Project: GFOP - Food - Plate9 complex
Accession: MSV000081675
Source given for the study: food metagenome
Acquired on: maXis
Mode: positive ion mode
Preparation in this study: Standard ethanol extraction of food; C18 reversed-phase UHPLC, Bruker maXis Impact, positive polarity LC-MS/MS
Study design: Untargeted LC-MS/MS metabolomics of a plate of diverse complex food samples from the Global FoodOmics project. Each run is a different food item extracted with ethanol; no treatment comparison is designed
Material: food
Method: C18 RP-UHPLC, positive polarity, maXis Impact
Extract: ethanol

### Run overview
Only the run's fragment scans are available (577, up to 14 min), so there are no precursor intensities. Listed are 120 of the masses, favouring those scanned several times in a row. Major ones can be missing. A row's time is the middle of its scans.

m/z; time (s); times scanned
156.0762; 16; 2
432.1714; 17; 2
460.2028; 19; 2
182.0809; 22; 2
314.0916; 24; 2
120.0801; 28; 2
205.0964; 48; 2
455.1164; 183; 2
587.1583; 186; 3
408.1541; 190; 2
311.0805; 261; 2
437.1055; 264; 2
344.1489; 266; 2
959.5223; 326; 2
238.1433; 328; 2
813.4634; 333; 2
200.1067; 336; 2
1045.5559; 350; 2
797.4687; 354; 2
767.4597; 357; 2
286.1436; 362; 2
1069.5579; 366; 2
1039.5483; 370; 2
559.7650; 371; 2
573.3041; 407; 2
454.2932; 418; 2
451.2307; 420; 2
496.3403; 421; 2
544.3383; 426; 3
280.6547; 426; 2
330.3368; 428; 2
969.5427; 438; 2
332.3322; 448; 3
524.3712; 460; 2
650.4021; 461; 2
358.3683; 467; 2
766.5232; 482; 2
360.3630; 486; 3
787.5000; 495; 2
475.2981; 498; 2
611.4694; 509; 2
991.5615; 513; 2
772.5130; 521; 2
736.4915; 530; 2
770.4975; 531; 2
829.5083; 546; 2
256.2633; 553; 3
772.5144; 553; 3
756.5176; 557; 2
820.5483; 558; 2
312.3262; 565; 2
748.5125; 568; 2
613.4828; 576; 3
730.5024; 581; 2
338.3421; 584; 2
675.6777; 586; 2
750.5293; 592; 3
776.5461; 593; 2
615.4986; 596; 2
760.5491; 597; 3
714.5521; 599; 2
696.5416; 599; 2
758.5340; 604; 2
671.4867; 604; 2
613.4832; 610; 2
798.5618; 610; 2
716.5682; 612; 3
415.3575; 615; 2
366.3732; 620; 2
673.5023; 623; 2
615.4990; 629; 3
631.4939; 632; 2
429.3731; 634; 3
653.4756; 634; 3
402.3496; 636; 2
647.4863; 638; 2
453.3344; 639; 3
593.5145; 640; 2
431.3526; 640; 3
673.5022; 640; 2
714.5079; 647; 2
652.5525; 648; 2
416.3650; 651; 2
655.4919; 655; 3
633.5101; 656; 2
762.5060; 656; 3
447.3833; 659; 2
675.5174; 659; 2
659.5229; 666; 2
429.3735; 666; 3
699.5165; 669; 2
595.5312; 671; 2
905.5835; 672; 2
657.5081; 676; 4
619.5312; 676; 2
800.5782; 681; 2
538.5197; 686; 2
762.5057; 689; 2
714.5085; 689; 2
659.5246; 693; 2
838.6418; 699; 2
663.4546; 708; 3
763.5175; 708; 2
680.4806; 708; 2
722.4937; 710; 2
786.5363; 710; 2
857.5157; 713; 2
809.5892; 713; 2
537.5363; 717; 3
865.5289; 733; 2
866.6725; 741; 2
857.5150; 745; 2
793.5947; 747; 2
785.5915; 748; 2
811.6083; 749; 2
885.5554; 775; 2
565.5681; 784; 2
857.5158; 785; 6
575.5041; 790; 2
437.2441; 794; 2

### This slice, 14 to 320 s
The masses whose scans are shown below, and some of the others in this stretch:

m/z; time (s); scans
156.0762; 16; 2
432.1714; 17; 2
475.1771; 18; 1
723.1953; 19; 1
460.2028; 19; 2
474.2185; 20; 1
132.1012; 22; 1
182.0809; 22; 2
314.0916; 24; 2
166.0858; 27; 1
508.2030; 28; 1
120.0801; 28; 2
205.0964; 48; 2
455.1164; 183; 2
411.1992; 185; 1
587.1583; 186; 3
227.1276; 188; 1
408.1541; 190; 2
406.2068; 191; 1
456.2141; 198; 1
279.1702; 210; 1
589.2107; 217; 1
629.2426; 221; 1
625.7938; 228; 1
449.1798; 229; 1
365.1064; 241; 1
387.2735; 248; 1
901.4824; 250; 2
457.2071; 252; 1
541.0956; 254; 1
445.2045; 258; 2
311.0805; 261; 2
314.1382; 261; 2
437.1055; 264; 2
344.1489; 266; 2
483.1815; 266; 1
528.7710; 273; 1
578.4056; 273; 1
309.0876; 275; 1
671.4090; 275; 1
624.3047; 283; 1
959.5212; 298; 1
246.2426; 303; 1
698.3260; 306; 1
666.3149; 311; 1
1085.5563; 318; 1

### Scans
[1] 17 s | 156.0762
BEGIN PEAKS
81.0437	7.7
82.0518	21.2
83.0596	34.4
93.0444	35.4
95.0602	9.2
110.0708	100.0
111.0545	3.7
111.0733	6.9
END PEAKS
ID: Neutral formula C6H9N3O2 ([M+H]+); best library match histidine, SMILES NC(Cc1cnc[nH]1)C(=O)O. (Organic acids and derivatives > Carboxylic acids and derivatives).
Assigned peaks:
  m/z 81.0437 C4H5N2+ (piece *Cc1cnc[nH]1)
  m/z 83.0596 C4H7N2+ (piece *Cc1cnc[nH]1)
  m/z 93.0444 C5H5N2+ loss of CH5NO2
  m/z 95.0602 C5H7N2+ loss of CH3NO2
  m/z 110.0708 C5H8N3+ histidine immonium
  m/z 111.0545 C5H7N2O+ loss of CH3NO

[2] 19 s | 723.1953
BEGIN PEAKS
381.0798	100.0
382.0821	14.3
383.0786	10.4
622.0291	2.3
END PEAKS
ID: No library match. Formula candidates: C29H39O21+, score 0.13; C36H35O16+, score 0.09.

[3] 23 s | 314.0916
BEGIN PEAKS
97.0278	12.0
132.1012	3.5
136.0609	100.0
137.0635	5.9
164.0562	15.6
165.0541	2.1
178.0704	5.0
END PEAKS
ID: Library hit: 5'-Deoxy-5'-(methylsulfinyl)adenosine; C11H15N5O4S; [M+H]+; CS(=O)CC1OC(n2cnc3c(N)ncnc32)C(O)C1O.
Assigned peaks:
  m/z 97.0278 C5H5O2+
  m/z 136.0609 C5H6N5+ protonated adenine
  m/z 164.0562 C6H6N5O+
  m/z 178.0704 C7H8N5O+

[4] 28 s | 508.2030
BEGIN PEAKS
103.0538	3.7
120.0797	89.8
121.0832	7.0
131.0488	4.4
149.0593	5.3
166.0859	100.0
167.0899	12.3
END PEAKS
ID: Formula only (level 4): ion C21H34NO13+; adduct uncertain.
Assigned peaks:
  m/z 131.0488 C9H7O+
  m/z 149.0593 C9H9O2+
  m/z 166.0859 C9H12NO2+

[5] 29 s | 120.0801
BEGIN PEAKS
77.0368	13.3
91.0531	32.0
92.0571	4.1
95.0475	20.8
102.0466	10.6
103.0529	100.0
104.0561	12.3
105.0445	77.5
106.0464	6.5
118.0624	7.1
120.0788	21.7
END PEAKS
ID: The ion is C8H10N+. May be an in-source fragment. (p = 0.96).
Assigned peaks:
  m/z 91.0531 C7H7+ loss of CH3N
  m/z 102.0466 C8H6+•
  m/z 103.0529 C8H7+ loss of NH3
  m/z 120.0788 precursor

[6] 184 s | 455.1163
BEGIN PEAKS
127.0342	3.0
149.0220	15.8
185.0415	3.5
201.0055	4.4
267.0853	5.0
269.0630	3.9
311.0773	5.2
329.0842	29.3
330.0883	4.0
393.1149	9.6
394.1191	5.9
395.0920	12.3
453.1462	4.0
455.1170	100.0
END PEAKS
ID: Tentative: Licoagroside B (C18H24O12, [M+Na]+), Cc1occc(=O)c1OC1OC(COC(=O)CC(C)(O)CC(=O)O)C(O)C(O)C1O, or a close isomer.
Assigned peaks:
  m/z 149.0220 C8H5O3+
  m/z 185.0415 C6H10NaO5+
  m/z 267.0853 C13H15O6+
  m/z 393.1149 C17H22NaO9+ loss of CH2O3
  m/z 395.0920 C16H20NaO10+ loss of C2H4O2
  m/z 455.1170 precursor

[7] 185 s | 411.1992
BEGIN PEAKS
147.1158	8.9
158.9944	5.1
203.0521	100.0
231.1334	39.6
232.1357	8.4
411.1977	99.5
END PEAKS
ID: The ion is C19H32NaO8+. (p = 0.93).
Structure candidates for C19H32O8 [M+Na]+, most likely first:
  Rehmaionoside C, CC(=O)C=CC1(O)C(C)(C)CCCC1(C)OC1OC(CO)C(O)C(O)C1O 12%
  CC(=O)CCC1=C(C)C(OC2OC(CO)C(O)C(O)C2O)C(O)CC1(C)C 5%
  Icariside B8, CC(=O)CCC1=C(C)C(O)C(OC2OC(CO)C(O)C(O)C2O)CC1(C)C 3%
  not listed 80%
Assigned peaks:
  m/z 147.1158 C11H15+
  m/z 203.0521 C6H12NaO6+
  m/z 231.1334 C13H20NaO2+
  m/z 411.1977 precursor

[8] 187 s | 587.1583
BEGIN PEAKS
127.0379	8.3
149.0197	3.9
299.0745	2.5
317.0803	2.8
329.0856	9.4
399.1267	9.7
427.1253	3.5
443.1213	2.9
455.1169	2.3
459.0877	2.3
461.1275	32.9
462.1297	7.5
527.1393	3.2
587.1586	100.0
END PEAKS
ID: Tentatively Cc1occc(=O)c1OC1OC(COC(=O)CC(C)(O)CC(=O)O)C(O)C(O)C1OC1OCC(O)(CO)C1O or a related isomer (C23H32O16, [M+Na]+). (p = 0.67). Likely class: Saccharolipids.
Assigned peaks:
  m/z 127.0379 C6H7O3+
  m/z 149.0197 C6H6NaO3+
  m/z 299.0745 C13H15O8+
  m/z 317.0803 C20H13O4+
  m/z 329.0856 C14H17O9+
  m/z 399.1267 C18H23O10+
  m/z 427.1253 C12H27O16+
  m/z 455.1169 C20H23O12+
  m/z 461.1275 C19H25O13+
  m/z 527.1393 C23H27O14+
  m/z 587.1586 precursor

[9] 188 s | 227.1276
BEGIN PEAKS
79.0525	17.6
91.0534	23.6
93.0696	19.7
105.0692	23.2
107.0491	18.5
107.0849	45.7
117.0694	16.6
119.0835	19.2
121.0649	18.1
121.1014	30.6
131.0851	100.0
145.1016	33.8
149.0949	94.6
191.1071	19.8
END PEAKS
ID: Level 2: 12-hydroxyjasmonic acid | C12H18O4 | [M+H]+ | OCCC=CCC1C(=O)CCC1CC(=O)O. Compound class: Fatty Acyls.
Assigned peaks:
  m/z 91.0534 C7H7+
  m/z 93.0696 C7H9+
  m/z 105.0692 C8H9+
  m/z 107.0491 C7H7O+
  m/z 107.0849 C8H11+
  m/z 117.0694 C9H9+
  m/z 121.0649 C8H9O+
  m/z 121.1014 C9H13+
  m/z 131.0851 C10H11+
  m/z 149.0949 C10H13O+ loss of C2H6O3

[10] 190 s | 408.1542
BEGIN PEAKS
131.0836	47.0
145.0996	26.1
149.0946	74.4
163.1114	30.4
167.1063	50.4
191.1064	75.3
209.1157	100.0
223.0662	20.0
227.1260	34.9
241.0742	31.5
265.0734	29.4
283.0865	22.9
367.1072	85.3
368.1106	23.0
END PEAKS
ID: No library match. No confident formula. Fragments with one fitting formula: 163.1114 C11H15O+, 145.0996 C11H13+.

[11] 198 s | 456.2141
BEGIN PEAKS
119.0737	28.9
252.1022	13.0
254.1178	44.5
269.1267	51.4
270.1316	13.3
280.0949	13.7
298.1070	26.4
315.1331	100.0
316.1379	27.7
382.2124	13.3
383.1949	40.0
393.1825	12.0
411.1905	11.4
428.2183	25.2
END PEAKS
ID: Tentatively Renieramide, CC(C)CC1NC(=O)C(N)Cc2ccc(O)c(c2)Oc2ccc(cc2)CC(C(=O)O)NC1=O or a related isomer (C24H29N3O6, [M+H]+). (p = 0.51). Likely class: Carboxylic acids and derivatives.
Structure candidates for C24H29N3O6 [M+H]+, most likely first:
  Renieramide, CC(C)CC1NC(=O)C(N)Cc2ccc(O)c(c2)Oc2ccc(cc2)CC(C(=O)O)NC1=O 35%
  CCC(C)C1NC(=O)C(N)Cc2ccc(O)c(c2)Oc2ccc(cc2)CC(C(=O)O)NC1=O (in silico) 7%
  not listed 58%
Assigned peaks:
  m/z 252.1022 C16H14NO2+
  m/z 254.1178 C16H16NO2+
  m/z 269.1267 C16H17N2O2+
  m/z 280.0949 C17H14NO3+
  m/z 298.1070 C17H16NO4+
  m/z 315.1331 C17H19N2O4+
  m/z 383.1949 C22H27N2O4+ loss of C2H3NO2
  m/z 411.1905 C23H27N2O5+ loss of CH3NO
  m/z 428.2183 C23H30N3O5+ loss of CO

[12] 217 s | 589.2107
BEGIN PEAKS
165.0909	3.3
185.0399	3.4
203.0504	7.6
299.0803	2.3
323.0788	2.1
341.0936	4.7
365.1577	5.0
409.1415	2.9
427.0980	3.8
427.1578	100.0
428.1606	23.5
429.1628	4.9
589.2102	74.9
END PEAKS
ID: Ion C24H38NaO15+, likely [M+Na]+ of C24H38O15; structure open. (p = 0.76).
Structure candidates for C24H38O15 [M+Na]+, most likely first:
  CC(=CC=CCC(C)C(O)CC(=O)O)C(=O)OCC1OC(OC2(CO)OC(CO)C(O)C2O)C(O)C(O)C1O 13%
  not listed 87%
Assigned peaks:
  m/z 203.0504 C6H12NaO6+
  m/z 365.1577 C19H25O7+
  m/z 589.2102 precursor

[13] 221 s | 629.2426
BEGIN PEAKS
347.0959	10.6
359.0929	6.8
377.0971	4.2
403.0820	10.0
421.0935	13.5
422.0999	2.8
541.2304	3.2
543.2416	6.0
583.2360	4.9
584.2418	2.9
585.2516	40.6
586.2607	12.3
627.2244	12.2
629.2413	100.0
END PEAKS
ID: Ion C27H42NaO15+, likely [M+Na]+ of C27H42O15; structure open. (p = 0.97).
Structure candidates for C27H42O15 [M+Na]+, most likely first:
  CC(CCC1C(CO)=CC(=O)CC1(C)C)OC1OC(COC(=O)CC(=O)O)C(O)C(O)C1OC1OCC(O)(CO)C1O 40%
  not listed 60%
Assigned peaks:
  m/z 347.0959 C14H19O10+
  m/z 359.0929 C13H20NaO10+
  m/z 403.0820 C14H20NaO12+
  m/z 583.2360 C26H40NaO13+ loss of CH2O2
  m/z 585.2516 C26H42NaO13+ loss of CO2
  m/z 629.2413 precursor

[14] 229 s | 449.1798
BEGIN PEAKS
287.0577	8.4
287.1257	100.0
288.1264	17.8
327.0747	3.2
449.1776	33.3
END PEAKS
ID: Ion C21H30NaO9+, likely [M+Na]+ of C21H30O9; structure open. (p = 0.93)

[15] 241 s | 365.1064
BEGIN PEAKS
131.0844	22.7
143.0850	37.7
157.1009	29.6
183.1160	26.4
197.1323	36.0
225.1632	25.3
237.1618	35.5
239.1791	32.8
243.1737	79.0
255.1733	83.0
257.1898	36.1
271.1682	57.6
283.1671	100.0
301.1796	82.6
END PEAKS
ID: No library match. No confident formula. Fragments with one fitting formula: 157.1009 C12H13+, 143.0850 C11H11+, 131.0844 C10H11+.

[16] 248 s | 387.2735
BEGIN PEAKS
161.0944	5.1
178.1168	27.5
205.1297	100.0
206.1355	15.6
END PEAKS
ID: The ion is C20H36N4NaO2+. (p = 0.98).
Assigned peaks:
  m/z 161.0944 C11H13O+
  m/z 205.1297 C10H18N2NaO+

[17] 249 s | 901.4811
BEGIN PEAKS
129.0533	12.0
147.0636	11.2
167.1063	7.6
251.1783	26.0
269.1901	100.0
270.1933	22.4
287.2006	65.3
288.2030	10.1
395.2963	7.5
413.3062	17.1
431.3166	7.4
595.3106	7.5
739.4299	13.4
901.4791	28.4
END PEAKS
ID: The ion is C45H73O18+. (p = 0.97). Likely class: Steroids and steroid derivatives.
Structure candidates, most likely first:
  CC(CCC1(O)OC2CC3C4CC=C5CC(O)CC(OC6OC(CO)C(O)C(O)C6O)C5(C)C4CCC3(C)C2C1C)COC1OC(CO)C(O)C(O)C1OC1OC(C)C(O)C(O)C1O as [M+H-H2O]+ 15%
  CC(CCC1(O)OC2CC3C4CC=C5CC(O)CC(OC6OC(CO)C(O)C(O)C6OC6OC(C)C(O)C(O)C6O)C5(C)C4CCC3(C)C2C1C)COC1OC(CO)C(O)C(O)C1O as [M+H-H2O]+ 9%
  CC(CCC1(O)OC2CC3C4=CC=C5CC(OC6OC(CO)C(O)C(O)C6OC6OC(C)C(O)C(O)C6O)CCC5(C)C4CCC3(C)C2C1C)COC1OC(CO)C(O)C(O)C1O as [M+H]+ 8%
  CC1CCC2(OC1)OC1CC3C4CC=C5CC(OC6OC(CO)C(O)C(OC7OC(CO)C(O)C(O)C7O)C6OC6OC(C)C(O)C(O)C6O)CC(O)C5(C)C4CCC3(C)C1C2C as [M+H]+ 4%
  CC(CCC1(O)OC2CC3C4CC=C5CC(OC6OC(CO)C(O)C(O)C6OC6OC(C)C(O)C(O)C6O)CC(O)C5(C)C4CCC3(C)C2C1C)COC1OC(CO)C(O)C(O)C1O as [M+H-H2O]+ (in silico) 3%
  not listed 61%
Assigned peaks:
  m/z 129.0533 C6H9O3+
  m/z 147.0636 C6H11O4+
  m/z 167.1063 C10H15O2+
  m/z 251.1783 C19H23+
  m/z 269.1901 C19H25O+
  m/z 287.2006 C19H27O2+
  m/z 395.2963 C20H43O7+
  m/z 595.3106 C31H47O11+
  m/z 901.4791 precursor

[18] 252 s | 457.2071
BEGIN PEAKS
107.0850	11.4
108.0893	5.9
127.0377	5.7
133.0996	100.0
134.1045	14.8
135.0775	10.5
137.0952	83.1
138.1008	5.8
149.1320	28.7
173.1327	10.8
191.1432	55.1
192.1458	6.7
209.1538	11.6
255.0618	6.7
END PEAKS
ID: Ion C22H33O10+, likely [M+H]+ of C22H32O10; structure open. (p = 0.96).
Structure candidates for C22H32O10 [M+H]+, most likely first:
  CC1=CC(=O)CC(C)(C)C1C=CC(C)OC1OC(COC(=O)CC(=O)O)C(O)C(O)C1O (in silico) 21%
  not listed 79%
Assigned peaks:
  m/z 107.0850 C8H11+
  m/z 127.0377 C6H7O3+
  m/z 133.0996 C10H13+
  m/z 137.0952 C9H13O+
  m/z 149.1320 C11H17+
  m/z 191.1432 C13H19O+
  m/z 209.1538 C13H21O2+

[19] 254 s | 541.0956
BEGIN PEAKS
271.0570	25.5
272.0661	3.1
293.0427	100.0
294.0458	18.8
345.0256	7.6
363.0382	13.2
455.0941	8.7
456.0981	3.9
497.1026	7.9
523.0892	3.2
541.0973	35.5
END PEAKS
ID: Likely Malonylgenistin, O=C(O)CC(=O)OCC1OC(Oc2cc(O)c3c(=O)c(-c4ccc(O)cc4)coc3c2)C(O)C(O)C1O or a close isomer (C24H22O13, [M+Na]+). (p = 0.75).
Structure candidates for C24H22O13 [M+Na]+, most likely first:
  Malonylgenistin, O=C(O)CC(=O)OCC1OC(Oc2cc(O)c3c(=O)c(-c4ccc(O)cc4)coc3c2)C(O)C(O)C1O 23%
  O=C(O)CC(=O)OCC1OC(Oc2cc(O)c3c(=O)cc(-c4ccc(O)cc4)oc3c2)C(O)C(O)C1O 16%
  not listed 61%
Assigned peaks:
  m/z 271.0570 C13H12NaO5+
  m/z 293.0427 C17H9O5+
  m/z 497.1026 C23H22NaO11+ loss of CO2
  m/z 541.0973 precursor

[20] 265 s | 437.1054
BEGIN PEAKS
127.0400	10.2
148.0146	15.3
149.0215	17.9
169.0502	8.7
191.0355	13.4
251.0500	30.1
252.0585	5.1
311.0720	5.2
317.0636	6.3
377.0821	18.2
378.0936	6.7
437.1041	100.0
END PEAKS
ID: Ion C18H22NaO11+, likely [M+Na]+ of C18H22O11; structure open. (p = 0.96).
Assigned peaks:
  m/z 251.0500 C10H12NaO6+
  m/z 252.0585 C10H13NaO6+•
  m/z 311.0720 C12H16NaO8+
  m/z 317.0636 C16H13O7+
  m/z 377.0821 C16H18NaO9+ loss of C2H4O2
  m/z 378.0936 C18H18O9+•
  m/z 437.1041 precursor

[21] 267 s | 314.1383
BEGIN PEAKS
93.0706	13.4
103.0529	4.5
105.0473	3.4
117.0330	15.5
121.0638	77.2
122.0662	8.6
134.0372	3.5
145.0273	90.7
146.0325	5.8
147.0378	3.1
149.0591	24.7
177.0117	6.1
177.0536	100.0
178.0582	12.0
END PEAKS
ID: Neutral formula C18H19NO4 ([M+H]+); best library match feruloyltyramine, SMILES COc1cc(C=CC(O)=NCCc2ccc(O)cc2)ccc1O. Belongs to Phenols.
Assigned peaks:
  m/z 103.0529 C8H7+
  m/z 117.0330 C8H5O+
  m/z 121.0638 C8H9O+ (piece *CCc1ccc(O)cc1)
  m/z 145.0273 C9H5O2+
  m/z 149.0591 C9H9O2+ (piece *C=Cc1ccc(O)c(OC)c1)
  m/z 177.0536 C10H9O3+

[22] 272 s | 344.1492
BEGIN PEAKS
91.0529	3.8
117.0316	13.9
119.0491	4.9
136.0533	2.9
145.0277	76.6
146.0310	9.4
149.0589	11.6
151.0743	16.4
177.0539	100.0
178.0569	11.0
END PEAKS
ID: Level 2: n-feruloyl-3-methoxytyramine | C19H21NO5 | [M+H]+ | N(CCc1ccc(O)c(OC)c1)=C(O)C=Cc1ccc(O)c(OC)c1.
Assigned peaks:
  m/z 119.0491 C8H7O+
  m/z 145.0277 C9H5O2+
  m/z 149.0589 C9H9O2+
  m/z 151.0743 C9H11O2+
  m/z 177.0539 C10H9O3+

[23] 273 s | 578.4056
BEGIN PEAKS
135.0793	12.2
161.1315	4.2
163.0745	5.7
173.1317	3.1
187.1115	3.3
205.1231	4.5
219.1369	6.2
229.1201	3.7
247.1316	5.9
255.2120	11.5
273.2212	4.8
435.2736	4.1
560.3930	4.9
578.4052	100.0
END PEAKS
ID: Ion C33H56NO7+, likely [M+H]+ of C33H55NO7; structure open. (p = 0.92). Likely class: Steroids and steroid derivatives.
Structure candidates for C33H55NO7 [M+H]+, most likely first:
  CC1CCC2(NC1)OC1CC3C4CCC5CC(OC6OC(CO)C(O)C(O)C6O)CCC5(C)C4CCC3(C)C1C2C 31%
  Capsicastrine, CC1CCC(C(C)C2C(O)CC3C4CC=C5CC(OC6OC(CO)C(O)C(O)C6O)CCC5(C)C4CCC32C)NC1 10%
  not listed 59%
Assigned peaks:
  m/z 135.0793 C9H11O+
  m/z 161.1315 C12H17+
  m/z 163.0745 C10H11O2+
  m/z 173.1317 C13H17+
  m/z 187.1115 C13H15O+
  m/z 219.1369 C14H19O2+
  m/z 229.1201 C15H17O2+
  m/z 247.1316 C15H19O3+
  m/z 273.2212 C19H29O+
  m/z 435.2736 C25H39O6+
  m/z 560.3930 C33H54NO6+ loss of H2O
  m/z 578.4052 precursor

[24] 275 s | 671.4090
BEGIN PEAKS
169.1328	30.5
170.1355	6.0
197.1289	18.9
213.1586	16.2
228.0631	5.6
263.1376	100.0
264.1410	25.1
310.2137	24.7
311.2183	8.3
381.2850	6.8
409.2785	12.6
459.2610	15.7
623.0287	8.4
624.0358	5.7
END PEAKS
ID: Ion C35H55N6O7+, likely [M+H]+ of C35H54N6O7; structure open. (p = 0.99).
Assigned peaks:
  m/z 169.1328 C9H17N2O+
  m/z 213.1586 C11H21N2O2+
  m/z 263.1376 C14H19N2O3+
  m/z 409.2785 C21H37N4O4+
  m/z 459.2610 C26H37NO6+•

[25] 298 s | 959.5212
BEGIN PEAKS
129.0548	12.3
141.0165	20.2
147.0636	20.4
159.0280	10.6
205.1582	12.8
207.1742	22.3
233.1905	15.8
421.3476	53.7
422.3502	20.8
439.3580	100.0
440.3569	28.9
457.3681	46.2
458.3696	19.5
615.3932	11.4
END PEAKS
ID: The ion is C48H79O19+.

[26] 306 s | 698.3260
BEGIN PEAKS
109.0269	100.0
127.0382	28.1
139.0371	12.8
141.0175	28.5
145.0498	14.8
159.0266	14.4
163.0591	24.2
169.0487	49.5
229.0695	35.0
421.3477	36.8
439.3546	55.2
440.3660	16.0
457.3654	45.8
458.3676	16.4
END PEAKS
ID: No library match. No confident formula.

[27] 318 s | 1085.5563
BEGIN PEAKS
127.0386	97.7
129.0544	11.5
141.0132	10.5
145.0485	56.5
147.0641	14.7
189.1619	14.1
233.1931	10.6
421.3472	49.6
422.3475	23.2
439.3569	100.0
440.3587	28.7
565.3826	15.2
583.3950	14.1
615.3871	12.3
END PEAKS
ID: Tentatively CC1=C(O)C(=O)CC(OC2CC(C)(C)CC3C4=CCC5C6(C)CCC(OC7OC(C(=O)O)C(O)C(O)C7OC7OC(CO)C(O)C(O)C7OC7OC(CO)C(O)C(O)C7O)C(C)(CO)C6CCC5(C)C4(C)CCC23C)O1 or a related isomer (C54H84O22, [M+H]+). (p = 0.51).
Assigned peaks:
  m/z 127.0386 C6H7O3+
  m/z 129.0544 C6H9O3+
  m/z 145.0485 C6H9O4+
  m/z 147.0641 C6H11O4+
  m/z 189.1619 C14H21+
  m/z 439.3569 C30H47O2+
  m/z 615.3871 C36H55O8+

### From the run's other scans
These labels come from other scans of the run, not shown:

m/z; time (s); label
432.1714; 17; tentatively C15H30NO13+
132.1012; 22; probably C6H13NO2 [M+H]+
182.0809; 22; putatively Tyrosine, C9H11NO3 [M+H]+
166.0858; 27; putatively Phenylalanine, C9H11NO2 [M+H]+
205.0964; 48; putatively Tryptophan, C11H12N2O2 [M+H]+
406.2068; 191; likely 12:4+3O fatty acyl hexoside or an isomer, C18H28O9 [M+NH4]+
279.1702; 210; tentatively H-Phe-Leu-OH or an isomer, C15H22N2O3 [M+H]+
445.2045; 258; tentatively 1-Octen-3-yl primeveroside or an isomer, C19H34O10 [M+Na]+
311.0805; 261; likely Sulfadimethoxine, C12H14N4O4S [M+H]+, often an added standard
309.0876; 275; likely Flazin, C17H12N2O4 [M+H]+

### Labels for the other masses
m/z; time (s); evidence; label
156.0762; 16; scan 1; putatively histidine, C6H9N3O2 [M+H]+
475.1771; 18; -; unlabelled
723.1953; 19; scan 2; unlabelled
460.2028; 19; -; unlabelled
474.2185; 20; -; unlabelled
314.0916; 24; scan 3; putatively 5'-Deoxy-5'-(methylsulfinyl)adenosine, C11H15N5O4S [M+H]+
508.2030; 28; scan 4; C21H34NO13+
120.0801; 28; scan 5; probably C8H10N+
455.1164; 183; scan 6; tentatively Licoagroside B or an isomer, C18H24O12 [M+Na]+
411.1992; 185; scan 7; C19H32NaO8+
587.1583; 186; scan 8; tentatively Cc1occc(=O)c1OC1OC(COC(=O)CC(C)(O)CC(=O)O)C(O)C(O)C1OC1OCC(O)(CO)C1O or an isomer, C23H32O16 [M+Na]+
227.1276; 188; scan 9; putatively 12-hydroxyjasmonic acid, C12H18O4 [M+H]+
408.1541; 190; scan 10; unlabelled
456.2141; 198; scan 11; tentatively Renieramide or an isomer, C24H29N3O6 [M+H]+
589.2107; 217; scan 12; probably C24H38O15 [M+Na]+
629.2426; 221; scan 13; probably C27H42O15 [M+Na]+
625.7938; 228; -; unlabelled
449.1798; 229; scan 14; probably C21H30O9 [M+Na]+
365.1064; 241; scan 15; unlabelled
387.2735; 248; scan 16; C20H36N4NaO2+
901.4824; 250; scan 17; C45H73O18+
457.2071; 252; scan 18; probably C22H32O10 [M+H]+
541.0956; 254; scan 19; likely Malonylgenistin or an isomer, C24H22O13 [M+Na]+
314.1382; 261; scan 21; putatively feruloyltyramine, C18H19NO4 [M+H]+
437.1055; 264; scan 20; probably C18H22O11 [M+Na]+
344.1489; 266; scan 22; putatively n-feruloyl-3-methoxytyramine, C19H21NO5 [M+H]+
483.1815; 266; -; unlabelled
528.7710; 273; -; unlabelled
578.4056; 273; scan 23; probably C33H55NO7 [M+H]+
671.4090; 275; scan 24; probably C35H54N6O7 [M+H]+
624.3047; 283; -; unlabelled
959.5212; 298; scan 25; probably C48H79O19+
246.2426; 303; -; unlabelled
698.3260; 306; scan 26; unlabelled
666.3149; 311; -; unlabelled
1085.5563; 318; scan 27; tentatively CC1=C(O)C(=O)CC(OC2CC(C)(C)CC3C4=CCC5C6(C)CCC(OC7OC(C(=O)O)C(O)C(O)C7OC7OC(CO)C(O)C(O)C7OC7OC(CO)C(O)C(O)C7O)C(C)(CO)C6CCC5(C)C4(C)CCC23C)O1 or an isomer, C54H84O22 [M+H]+